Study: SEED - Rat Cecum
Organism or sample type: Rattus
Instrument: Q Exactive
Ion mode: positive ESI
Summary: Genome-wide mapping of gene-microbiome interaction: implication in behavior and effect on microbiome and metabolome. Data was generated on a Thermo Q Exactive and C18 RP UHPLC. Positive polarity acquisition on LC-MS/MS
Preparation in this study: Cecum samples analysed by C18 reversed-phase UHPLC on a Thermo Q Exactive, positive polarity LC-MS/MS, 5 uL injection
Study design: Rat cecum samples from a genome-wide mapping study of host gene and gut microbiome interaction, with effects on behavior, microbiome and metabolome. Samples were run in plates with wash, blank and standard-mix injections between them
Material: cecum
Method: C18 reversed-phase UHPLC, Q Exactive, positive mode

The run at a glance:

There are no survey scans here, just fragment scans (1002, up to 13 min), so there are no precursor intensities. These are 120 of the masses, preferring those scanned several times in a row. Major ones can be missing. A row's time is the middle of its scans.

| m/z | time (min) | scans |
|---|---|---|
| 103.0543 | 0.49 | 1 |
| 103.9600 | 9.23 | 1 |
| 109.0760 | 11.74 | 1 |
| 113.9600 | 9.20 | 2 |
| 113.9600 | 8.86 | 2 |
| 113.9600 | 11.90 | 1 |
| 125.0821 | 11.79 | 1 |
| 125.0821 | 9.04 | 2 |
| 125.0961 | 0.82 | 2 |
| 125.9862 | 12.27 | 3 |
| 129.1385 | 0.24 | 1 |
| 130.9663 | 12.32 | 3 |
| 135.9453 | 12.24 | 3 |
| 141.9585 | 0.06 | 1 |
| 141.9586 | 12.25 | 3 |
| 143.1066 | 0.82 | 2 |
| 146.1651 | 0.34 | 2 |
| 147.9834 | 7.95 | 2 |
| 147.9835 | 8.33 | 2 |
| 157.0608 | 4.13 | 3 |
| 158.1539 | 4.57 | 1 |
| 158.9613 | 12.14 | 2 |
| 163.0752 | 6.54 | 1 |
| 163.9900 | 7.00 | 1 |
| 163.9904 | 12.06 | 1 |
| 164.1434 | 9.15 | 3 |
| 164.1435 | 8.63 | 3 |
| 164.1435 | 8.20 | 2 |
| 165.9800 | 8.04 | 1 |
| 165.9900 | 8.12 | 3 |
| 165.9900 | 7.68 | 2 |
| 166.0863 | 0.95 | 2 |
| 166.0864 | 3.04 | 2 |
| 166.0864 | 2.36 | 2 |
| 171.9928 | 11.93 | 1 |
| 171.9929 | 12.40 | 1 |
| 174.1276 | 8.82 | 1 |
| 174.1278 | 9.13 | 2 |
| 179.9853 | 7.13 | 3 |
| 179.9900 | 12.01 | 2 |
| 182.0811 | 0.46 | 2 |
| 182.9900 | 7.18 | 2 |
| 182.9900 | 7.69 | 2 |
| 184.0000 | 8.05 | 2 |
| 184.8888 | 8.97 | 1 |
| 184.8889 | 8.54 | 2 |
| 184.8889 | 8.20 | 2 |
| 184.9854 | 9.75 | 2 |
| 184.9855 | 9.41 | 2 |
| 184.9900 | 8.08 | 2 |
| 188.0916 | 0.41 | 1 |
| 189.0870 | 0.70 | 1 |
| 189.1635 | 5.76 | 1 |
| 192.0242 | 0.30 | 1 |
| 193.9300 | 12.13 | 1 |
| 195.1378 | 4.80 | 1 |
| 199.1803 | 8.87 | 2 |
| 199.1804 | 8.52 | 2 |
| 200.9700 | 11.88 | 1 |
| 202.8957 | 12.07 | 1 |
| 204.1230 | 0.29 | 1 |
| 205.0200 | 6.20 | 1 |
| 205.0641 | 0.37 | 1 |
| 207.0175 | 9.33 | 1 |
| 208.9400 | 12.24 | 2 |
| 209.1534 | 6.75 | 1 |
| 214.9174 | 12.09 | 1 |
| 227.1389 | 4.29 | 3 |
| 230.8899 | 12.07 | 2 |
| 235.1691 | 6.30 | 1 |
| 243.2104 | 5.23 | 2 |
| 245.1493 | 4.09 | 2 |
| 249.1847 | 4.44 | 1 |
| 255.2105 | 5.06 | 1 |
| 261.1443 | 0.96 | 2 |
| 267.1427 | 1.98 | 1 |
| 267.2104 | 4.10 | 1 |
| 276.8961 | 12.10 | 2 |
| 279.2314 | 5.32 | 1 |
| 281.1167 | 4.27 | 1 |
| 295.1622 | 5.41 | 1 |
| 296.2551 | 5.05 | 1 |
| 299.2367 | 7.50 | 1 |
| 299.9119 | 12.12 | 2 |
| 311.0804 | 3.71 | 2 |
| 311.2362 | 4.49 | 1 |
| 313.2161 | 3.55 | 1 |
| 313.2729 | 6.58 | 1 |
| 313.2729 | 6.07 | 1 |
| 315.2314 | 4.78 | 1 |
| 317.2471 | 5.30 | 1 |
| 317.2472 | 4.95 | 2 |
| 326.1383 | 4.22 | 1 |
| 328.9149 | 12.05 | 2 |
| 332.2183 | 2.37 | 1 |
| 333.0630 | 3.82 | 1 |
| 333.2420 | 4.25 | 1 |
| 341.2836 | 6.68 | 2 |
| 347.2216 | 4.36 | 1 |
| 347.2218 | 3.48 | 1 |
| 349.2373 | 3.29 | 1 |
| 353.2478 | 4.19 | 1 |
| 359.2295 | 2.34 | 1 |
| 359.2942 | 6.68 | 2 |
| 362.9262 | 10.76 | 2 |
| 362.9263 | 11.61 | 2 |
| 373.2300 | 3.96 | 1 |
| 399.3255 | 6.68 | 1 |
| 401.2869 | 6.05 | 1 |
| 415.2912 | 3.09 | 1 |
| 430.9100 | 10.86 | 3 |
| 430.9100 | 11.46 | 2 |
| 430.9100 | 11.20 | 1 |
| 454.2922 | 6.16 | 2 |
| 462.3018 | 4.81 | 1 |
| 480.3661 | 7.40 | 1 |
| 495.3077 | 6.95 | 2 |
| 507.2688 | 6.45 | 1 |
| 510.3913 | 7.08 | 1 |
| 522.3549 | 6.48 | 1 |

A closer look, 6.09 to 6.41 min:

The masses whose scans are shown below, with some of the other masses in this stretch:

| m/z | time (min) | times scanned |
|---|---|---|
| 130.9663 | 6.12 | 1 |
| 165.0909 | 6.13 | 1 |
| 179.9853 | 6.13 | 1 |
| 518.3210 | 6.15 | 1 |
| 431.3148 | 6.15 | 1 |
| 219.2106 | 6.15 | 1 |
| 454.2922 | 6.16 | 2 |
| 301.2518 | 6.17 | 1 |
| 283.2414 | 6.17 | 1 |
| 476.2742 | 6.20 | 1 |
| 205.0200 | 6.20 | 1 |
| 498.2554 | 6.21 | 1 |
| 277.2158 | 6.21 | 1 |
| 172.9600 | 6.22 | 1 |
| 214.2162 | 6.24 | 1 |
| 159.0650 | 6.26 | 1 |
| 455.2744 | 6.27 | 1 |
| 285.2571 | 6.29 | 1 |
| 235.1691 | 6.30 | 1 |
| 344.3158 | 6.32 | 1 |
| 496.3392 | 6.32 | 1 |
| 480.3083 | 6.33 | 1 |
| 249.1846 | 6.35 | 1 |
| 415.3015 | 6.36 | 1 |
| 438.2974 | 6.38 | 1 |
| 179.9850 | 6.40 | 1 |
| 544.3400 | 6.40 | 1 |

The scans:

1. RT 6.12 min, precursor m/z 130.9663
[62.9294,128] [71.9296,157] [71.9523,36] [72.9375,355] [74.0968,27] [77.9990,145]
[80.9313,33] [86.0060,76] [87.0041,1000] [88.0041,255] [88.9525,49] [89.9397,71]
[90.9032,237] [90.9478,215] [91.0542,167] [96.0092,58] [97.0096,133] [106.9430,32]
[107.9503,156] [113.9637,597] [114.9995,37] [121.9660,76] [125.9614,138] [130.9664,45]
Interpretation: Reads as inorganic or metal-containing ion. Estimated probability 0.80.

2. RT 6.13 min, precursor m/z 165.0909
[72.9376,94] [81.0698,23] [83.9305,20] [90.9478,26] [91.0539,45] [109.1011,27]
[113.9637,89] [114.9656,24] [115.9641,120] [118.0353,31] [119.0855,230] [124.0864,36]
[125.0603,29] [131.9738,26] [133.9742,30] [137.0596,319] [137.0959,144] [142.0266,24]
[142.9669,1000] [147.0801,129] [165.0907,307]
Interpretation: Likely formula C10H12O2 ([M+H]+, ion C10H13O2+).

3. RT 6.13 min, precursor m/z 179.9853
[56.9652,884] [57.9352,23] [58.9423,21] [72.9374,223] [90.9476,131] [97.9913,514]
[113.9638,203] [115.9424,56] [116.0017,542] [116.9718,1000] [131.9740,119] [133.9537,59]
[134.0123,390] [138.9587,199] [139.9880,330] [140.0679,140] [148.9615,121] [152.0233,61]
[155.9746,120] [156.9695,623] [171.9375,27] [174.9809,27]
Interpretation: Reads as inorganic or metal-containing ion. Estimated probability 0.80.

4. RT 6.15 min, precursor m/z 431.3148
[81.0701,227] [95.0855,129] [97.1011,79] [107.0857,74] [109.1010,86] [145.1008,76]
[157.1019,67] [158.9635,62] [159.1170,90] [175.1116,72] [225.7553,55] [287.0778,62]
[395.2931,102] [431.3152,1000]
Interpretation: [M+H]+ of C27H42O4; best candidate, uncertain: 3beta-hydroxycholest-5-en-7-one-26-oate, CC(CCCC(C)C1CCC2C3C(=O)C=C4CC(O)CCC4(C)C3CCC12C)C(=O)O. Estimated probability 0.54.
Candidates for C27H42O4 [M+H]+, with the chance of each: 0.54 3beta-hydroxycholest-5-en-7-one-26-oate, CC(CCCC(C)C1CCC2C3C(=O)C=C4CC(O)CCC4(C)C3CCC12C)C(=O)O; 0.06 CC1CCC(C(C)C2CCC3C4=CC(=O)C5CC(O)CCC5(C)C4CCC32C)OC1O; 0.40 not listed
Peak assignments: m/z 81.0701 C6H9+; m/z 95.0855 C7H11+; m/z 97.1011 C7H13+; m/z 107.0857 C8H11+; m/z 109.1010 C8H13+; m/z 145.1008 C11H13+; m/z 157.1019 C12H13+; m/z 159.1170 C12H15+; m/z 175.1116 C12H15O+; m/z 395.2931 C27H39O2+ (2 H2O lost); m/z 431.3152 precursor

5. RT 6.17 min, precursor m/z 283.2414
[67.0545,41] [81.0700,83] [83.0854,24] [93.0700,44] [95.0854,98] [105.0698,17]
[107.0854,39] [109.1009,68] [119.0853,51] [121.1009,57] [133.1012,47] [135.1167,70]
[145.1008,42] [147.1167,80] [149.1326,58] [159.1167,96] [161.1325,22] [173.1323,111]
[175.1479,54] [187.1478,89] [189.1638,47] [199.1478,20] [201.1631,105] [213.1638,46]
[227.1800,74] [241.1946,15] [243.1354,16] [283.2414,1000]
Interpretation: Composition C21H31+; not identified further. Estimated probability 0.95.
Candidates for C21H34O2 [M+H-2H2O]+, with the chance of each: 0.16 C=CC1CCC2C3C(O)CC4CC(O)CCC4(C)C3CCC12C; 0.09 C=CC1CCC2C3CCC4CC(O)CCC4(C)C3CC(O)C12C; 0.75 not listed
Peak assignments: m/z 67.0545 C5H7+; m/z 81.0700 C6H9+; m/z 83.0854 C6H11+; m/z 93.0700 C7H9+; m/z 95.0854 C7H11+; m/z 105.0698 C8H9+; m/z 107.0854 C8H11+; m/z 109.1009 C8H13+; m/z 119.0853 C9H11+; m/z 121.1009 C9H13+; m/z 133.1012 C10H13+; m/z 135.1167 C10H15+; m/z 145.1008 C11H13+; m/z 147.1167 C11H15+; m/z 149.1326 C11H17+; m/z 159.1167 C12H15+; m/z 161.1325 C12H17+; m/z 173.1323 C13H17+; m/z 175.1479 C13H19+; m/z 187.1478 C14H19+ (C7H12 lost); m/z 189.1638 C14H21+ (C7H10 lost); m/z 199.1478 C15H19+ (C6H12 lost); m/z 201.1631 C15H21+ (C6H10 lost); m/z 213.1638 C16H21+ (C5H10 lost); m/z 227.1800 C17H23+ (C4H8 lost); m/z 241.1946 C18H25+ (C3H6 lost); m/z 283.2414 precursor

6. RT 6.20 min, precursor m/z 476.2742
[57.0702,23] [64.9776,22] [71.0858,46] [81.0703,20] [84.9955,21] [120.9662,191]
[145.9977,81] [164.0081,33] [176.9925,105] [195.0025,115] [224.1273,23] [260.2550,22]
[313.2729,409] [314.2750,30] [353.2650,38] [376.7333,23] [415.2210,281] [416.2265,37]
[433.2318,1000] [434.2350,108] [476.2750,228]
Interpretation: [M+Na]+ of LPE 16:0, C21H44NO7P; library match, given at the level the spectrum supports.
Peak assignments: m/z 145.9977 C2H6NNaO3P+; m/z 164.0081 C2H8NNaO4P+; m/z 176.9925 C3H7NaO5P+; m/z 195.0025 C3H9NaO6P+; m/z 313.2729 C19H37O3+; m/z 353.2650 C19H38NaO4+; m/z 415.2210 C19H37NaO6P+ (C2H7NO lost); m/z 433.2318 C19H39NaO7P+ (C2H5N lost); m/z 476.2750 precursor

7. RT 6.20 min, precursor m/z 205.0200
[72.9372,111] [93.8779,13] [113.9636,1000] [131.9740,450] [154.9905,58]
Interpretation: Reads as inorganic or metal-containing ion. Estimated probability 0.80.

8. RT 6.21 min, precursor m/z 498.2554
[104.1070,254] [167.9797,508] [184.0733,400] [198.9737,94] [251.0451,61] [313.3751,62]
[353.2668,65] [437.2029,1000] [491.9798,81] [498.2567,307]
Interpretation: Appears at about the same time as scan 6, and the two masses fit one molecule, C21H44NO7P, as [M+Na]+ there and [M+2Na-H]+ here. Going by this scan only: Small ions: 104.1070 C5H14NO+.

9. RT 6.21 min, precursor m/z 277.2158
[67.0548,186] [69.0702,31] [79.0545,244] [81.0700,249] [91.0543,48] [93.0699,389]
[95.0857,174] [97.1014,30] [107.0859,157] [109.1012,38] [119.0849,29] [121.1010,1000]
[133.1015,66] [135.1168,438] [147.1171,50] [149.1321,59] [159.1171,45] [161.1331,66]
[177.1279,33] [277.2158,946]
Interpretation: Composition C18H29O2+; not identified further. Estimated probability 1.00. Likely class: Fatty Acyls.
Peak assignments: m/z 67.0548 C5H7+; m/z 79.0545 C6H7+; m/z 81.0700 C6H9+; m/z 91.0543 C7H7+; m/z 93.0699 C7H9+; m/z 95.0857 C7H11+; m/z 107.0859 C8H11+; m/z 121.1010 C9H13+; m/z 133.1015 C10H13+; m/z 135.1168 C10H15+; m/z 147.1171 C11H15+; m/z 149.1321 C11H17+; m/z 159.1171 C12H15+; m/z 161.1331 C12H17+; m/z 277.2158 precursor

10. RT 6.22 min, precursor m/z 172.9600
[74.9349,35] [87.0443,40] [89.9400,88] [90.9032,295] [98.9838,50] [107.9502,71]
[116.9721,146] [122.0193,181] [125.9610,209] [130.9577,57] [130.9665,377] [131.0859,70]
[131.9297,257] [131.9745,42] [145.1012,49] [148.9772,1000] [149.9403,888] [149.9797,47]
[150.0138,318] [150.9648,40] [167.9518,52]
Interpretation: Reads as inorganic or metal-containing ion. Estimated probability 0.80.

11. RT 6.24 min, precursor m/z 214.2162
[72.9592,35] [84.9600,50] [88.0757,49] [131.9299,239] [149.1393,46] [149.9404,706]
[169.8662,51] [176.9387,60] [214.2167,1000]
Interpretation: Reads as inorganic or metal-containing ion. Estimated probability 0.80.

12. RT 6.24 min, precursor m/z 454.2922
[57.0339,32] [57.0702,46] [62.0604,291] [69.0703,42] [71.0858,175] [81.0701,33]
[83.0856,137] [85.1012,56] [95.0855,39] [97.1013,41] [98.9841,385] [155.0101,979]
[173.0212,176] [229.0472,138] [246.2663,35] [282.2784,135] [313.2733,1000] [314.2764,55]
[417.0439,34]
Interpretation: Comes out with scan 6, and the two masses fit one molecule, C21H44NO7P, as [M+Na]+ there and [M+H]+ here. lysophosphatidylethanolamine; LPE 16:0; C21H44NO7P; [M+H]+.
Peak assignments: m/z 57.0702 C4H9+; m/z 62.0604 C2H8NO+; m/z 69.0703 C5H9+; m/z 71.0858 C5H11+; m/z 83.0856 C6H11+; m/z 85.1012 C6H13+; m/z 97.1013 C7H13+; m/z 98.9841 H4O4P+; m/z 155.0101 C3H8O5P+; m/z 173.0212 C3H10O6P+; m/z 229.0472 C6H14O7P+; m/z 282.2784 C18H36NO+; m/z 313.2733 C19H37O3+

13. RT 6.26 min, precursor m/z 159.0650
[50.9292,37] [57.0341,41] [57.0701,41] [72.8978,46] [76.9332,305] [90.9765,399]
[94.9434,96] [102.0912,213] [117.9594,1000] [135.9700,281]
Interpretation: Reads as inorganic or metal-containing ion. Estimated probability 0.80.

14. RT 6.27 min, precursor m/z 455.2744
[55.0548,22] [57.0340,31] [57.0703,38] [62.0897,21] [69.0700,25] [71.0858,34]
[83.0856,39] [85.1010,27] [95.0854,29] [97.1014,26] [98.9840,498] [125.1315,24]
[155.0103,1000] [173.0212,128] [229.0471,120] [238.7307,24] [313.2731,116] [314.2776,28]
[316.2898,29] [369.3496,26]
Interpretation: Tentatively the lipid LPG O-15:1 (C21H43O8P, [M+H]+). Estimated probability 0.50.
Peak assignments: m/z 98.9840 H4O4P+; m/z 155.0103 C3H8O5P+; m/z 173.0212 C3H10O6P+; m/z 229.0471 C6H14O7P+; m/z 313.2731 C19H37O3+

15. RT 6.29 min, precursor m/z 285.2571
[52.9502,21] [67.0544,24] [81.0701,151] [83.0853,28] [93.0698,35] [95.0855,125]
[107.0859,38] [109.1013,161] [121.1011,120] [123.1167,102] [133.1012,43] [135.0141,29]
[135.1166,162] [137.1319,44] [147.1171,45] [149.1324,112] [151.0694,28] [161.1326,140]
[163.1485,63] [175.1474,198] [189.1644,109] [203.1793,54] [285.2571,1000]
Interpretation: Composition C21H33+; not identified further. Estimated probability 1.00. Likely class: Steroids and steroid derivatives.
Candidates, with the chance of each: 0.46 pregnanediol, CC(O)C1CCC2C3CCC4CC(O)CCC4(C)C3CCC12C as [M+H-2H2O]+; 0.04 5alpha-pregnene-3beta-ol, C=CC1CCC2C3CCC4CC(O)CCC4(C)C3CCC12C as [M+H-H2O]+; 0.50 not listed
Peak assignments: m/z 67.0544 C5H7+; m/z 81.0701 C6H9+; m/z 83.0853 C6H11+; m/z 93.0698 C7H9+; m/z 95.0855 C7H11+; m/z 107.0859 C8H11+; m/z 109.1013 C8H13+; m/z 121.1011 C9H13+; m/z 123.1167 C9H15+; m/z 133.1012 C10H13+; m/z 135.1166 C10H15+; m/z 137.1319 C10H17+; m/z 147.1171 C11H15+; m/z 149.1324 C11H17+; m/z 161.1326 C12H17+; m/z 163.1485 C12H19+; m/z 175.1474 C13H19+; m/z 189.1644 C14H21+ (C7H12 lost); m/z 203.1793 C15H23+ (C6H10 lost); m/z 285.2571 precursor

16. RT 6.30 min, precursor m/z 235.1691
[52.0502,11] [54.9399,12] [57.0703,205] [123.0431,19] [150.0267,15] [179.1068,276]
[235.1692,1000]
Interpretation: Likely 3,5-Ditert-butyl-4-hydroxybenzaldehyde, CC(C)(C)c1cc(C=O)cc(C(C)(C)C)c1O (C15H22O2, [M+H]+). Estimated probability 0.88.
Candidates for C15H22O2 [M+H]+, with the chance of each: 0.88 3,5-Ditert-butyl-4-hydroxybenzaldehyde, CC(C)(C)c1cc(C=O)cc(C(C)(C)C)c1O; 0.06 3,5-Di-tert-butylsalicylaldehyde, CC(C)(C)c1cc(C=O)c(O)c(C(C)(C)C)c1; 0.06 not listed
Peak assignments: m/z 57.0703 C4H9+ from *C(C)(C)C; m/z 123.0431 C7H7O2+; m/z 179.1068 C11H15O2+ from *c1cc(C=O)cc(C(C)(C)C)c1O; m/z 235.1692 precursor

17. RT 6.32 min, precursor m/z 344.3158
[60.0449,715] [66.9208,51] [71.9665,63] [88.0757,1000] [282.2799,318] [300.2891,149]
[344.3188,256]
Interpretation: Composition C20H42NO3+; not identified further. Estimated probability 0.98.
Candidates for C20H41NO3 [M+H]+, with the chance of each: 0.39 4-(hydroxymethyl)-2-methyl-6-tetradecyl-1,3-oxazinan-5-ol, CCCCCCCCCCCCCCC1OC(C)NC(CO)C1O; 0.61 not listed
Peak assignments: m/z 60.0449 C2H6NO+; m/z 88.0757 C4H10NO+; m/z 282.2799 C18H36NO+ (C2H6O2 lost); m/z 300.2891 C18H38NO2+ (C2H4O lost); m/z 344.3188 precursor

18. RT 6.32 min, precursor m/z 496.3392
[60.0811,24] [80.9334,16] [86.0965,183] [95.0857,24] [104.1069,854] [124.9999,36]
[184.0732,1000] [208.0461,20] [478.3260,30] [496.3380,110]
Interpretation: LPC 16:0, C24H50NO7P, [M+H]+; lysophosphatidylcholine by its class-specific fragments.
Peak assignments: m/z 86.0965 C5H12N+; m/z 104.1069 C5H14NO+; m/z 184.0732 C5H15NO4P+; m/z 496.3380 precursor

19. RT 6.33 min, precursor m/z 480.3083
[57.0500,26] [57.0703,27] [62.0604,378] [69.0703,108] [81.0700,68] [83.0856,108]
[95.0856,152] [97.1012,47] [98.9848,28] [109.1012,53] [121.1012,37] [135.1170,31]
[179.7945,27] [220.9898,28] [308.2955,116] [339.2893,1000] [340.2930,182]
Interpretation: Level 3: LPE 18:1 | C23H46NO7P | [M+H]+.
Peak assignments: m/z 62.0604 C2H8NO+; m/z 69.0703 C5H9+; m/z 81.0700 C6H9+; m/z 83.0856 C6H11+; m/z 95.0856 C7H11+; m/z 97.1012 C7H13+; m/z 109.1012 C8H13+; m/z 308.2955 C20H38NO+; m/z 339.2893 C21H39O3+

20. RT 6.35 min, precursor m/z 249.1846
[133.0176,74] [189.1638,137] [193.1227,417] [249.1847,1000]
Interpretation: Likely formula C16H24O2 ([M+H]+, ion C16H25O2+). Estimated probability 0.89.
Peak assignments: m/z 189.1638 C14H21+ (C2H4O2 lost); m/z 193.1227 C12H17O2+ (C4H8 lost); m/z 249.1847 precursor

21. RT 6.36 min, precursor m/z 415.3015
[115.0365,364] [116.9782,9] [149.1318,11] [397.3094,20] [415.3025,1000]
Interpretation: Best ion formula, uncertain: C21H44NaO6+. A better scan would help confirm this. Estimated probability 0.85.
Peak assignments: m/z 115.0365 C3H8NaO3+; m/z 415.3025 precursor

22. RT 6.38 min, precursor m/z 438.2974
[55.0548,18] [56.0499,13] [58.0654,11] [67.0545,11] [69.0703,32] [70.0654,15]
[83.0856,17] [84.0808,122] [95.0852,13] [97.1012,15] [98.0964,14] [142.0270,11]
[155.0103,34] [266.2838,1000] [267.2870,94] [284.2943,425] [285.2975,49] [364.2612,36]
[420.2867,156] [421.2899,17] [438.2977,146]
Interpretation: Lipid LPE O-16:1 (C21H44NO6P, [M+H]+), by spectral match. The chain is known only by its carbons and double bonds. Belongs to ether lysophosphatidylethanolamine.
Peak assignments: m/z 83.0856 C6H11+; m/z 84.0808 C5H10N+; m/z 95.0852 C7H11+; m/z 97.1012 C7H13+; m/z 98.0964 C6H12N+; m/z 142.0270 C2H9NO4P+; m/z 155.0103 C3H8O5P+; m/z 266.2838 C18H36N+; m/z 284.2943 C18H38NO+; m/z 364.2612 C18H39NO4P+ (C3H6O2 lost); m/z 420.2867 C21H43NO5P+ (H2O lost); m/z 438.2977 precursor

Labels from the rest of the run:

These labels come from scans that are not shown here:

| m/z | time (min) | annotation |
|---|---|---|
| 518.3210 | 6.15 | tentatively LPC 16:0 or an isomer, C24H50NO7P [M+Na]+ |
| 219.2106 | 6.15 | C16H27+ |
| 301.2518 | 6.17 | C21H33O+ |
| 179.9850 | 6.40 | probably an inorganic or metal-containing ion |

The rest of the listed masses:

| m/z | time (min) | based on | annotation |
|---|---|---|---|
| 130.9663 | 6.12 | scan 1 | probably an inorganic or metal-containing ion |
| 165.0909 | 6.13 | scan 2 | probably C10H12O2 [M+H]+ |
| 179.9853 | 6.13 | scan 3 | probably an inorganic or metal-containing ion |
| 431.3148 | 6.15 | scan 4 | tentatively 3beta-hydroxycholest-5-en-7-one-26-oate, C27H42O4 [M+H]+ |
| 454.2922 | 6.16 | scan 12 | LPE 16:0, C21H44NO7P [M+H]+ |
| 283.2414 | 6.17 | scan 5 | C21H31+ |
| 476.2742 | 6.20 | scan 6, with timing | probably [M+Na]+ of the molecule that gives 454.2922 (LPE 16:0) |
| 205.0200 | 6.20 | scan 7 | probably an inorganic or metal-containing ion |
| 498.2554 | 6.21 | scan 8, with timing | probably [M+2Na-H]+ of the molecule that gives 454.2922 (LPE 16:0) |
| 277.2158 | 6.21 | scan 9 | C18H29O2+ |
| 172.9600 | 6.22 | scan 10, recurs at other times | probably an inorganic or metal-containing ion (perhaps background, or a peak's tail) |
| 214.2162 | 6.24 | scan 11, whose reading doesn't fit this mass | unlabelled |
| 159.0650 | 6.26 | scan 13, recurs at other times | probably an inorganic or metal-containing ion (perhaps background, or a peak's tail) |
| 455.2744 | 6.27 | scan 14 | tentatively LPG O-15:1, C21H43O8P [M+H]+ |
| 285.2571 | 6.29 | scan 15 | C21H33+ |
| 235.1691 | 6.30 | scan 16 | likely 3,5-Ditert-butyl-4-hydroxybenzaldehyde, C15H22O2 [M+H]+, usually a lab contaminant |
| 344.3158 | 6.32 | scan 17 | C20H42NO3+ |
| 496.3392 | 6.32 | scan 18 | LPC 16:0, C24H50NO7P [M+H]+ |
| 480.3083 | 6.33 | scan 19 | LPE 18:1, C23H46NO7P [M+H]+ |
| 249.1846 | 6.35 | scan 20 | probably C16H24O2 [M+H]+ |
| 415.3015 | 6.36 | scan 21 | tentatively C21H44NaO6+ |
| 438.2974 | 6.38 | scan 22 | putatively LPE O-16:1, C21H44NO6P [M+H]+ |
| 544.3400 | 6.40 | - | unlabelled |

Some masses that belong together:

- At 6.16 min, 3 masses probably come from one molecule, LPE 16:0 (C21H44NO7P): 454.2922 [M+H]+, 476.2742 [M+Na]+ and 498.2554 [M+2Na-H]+.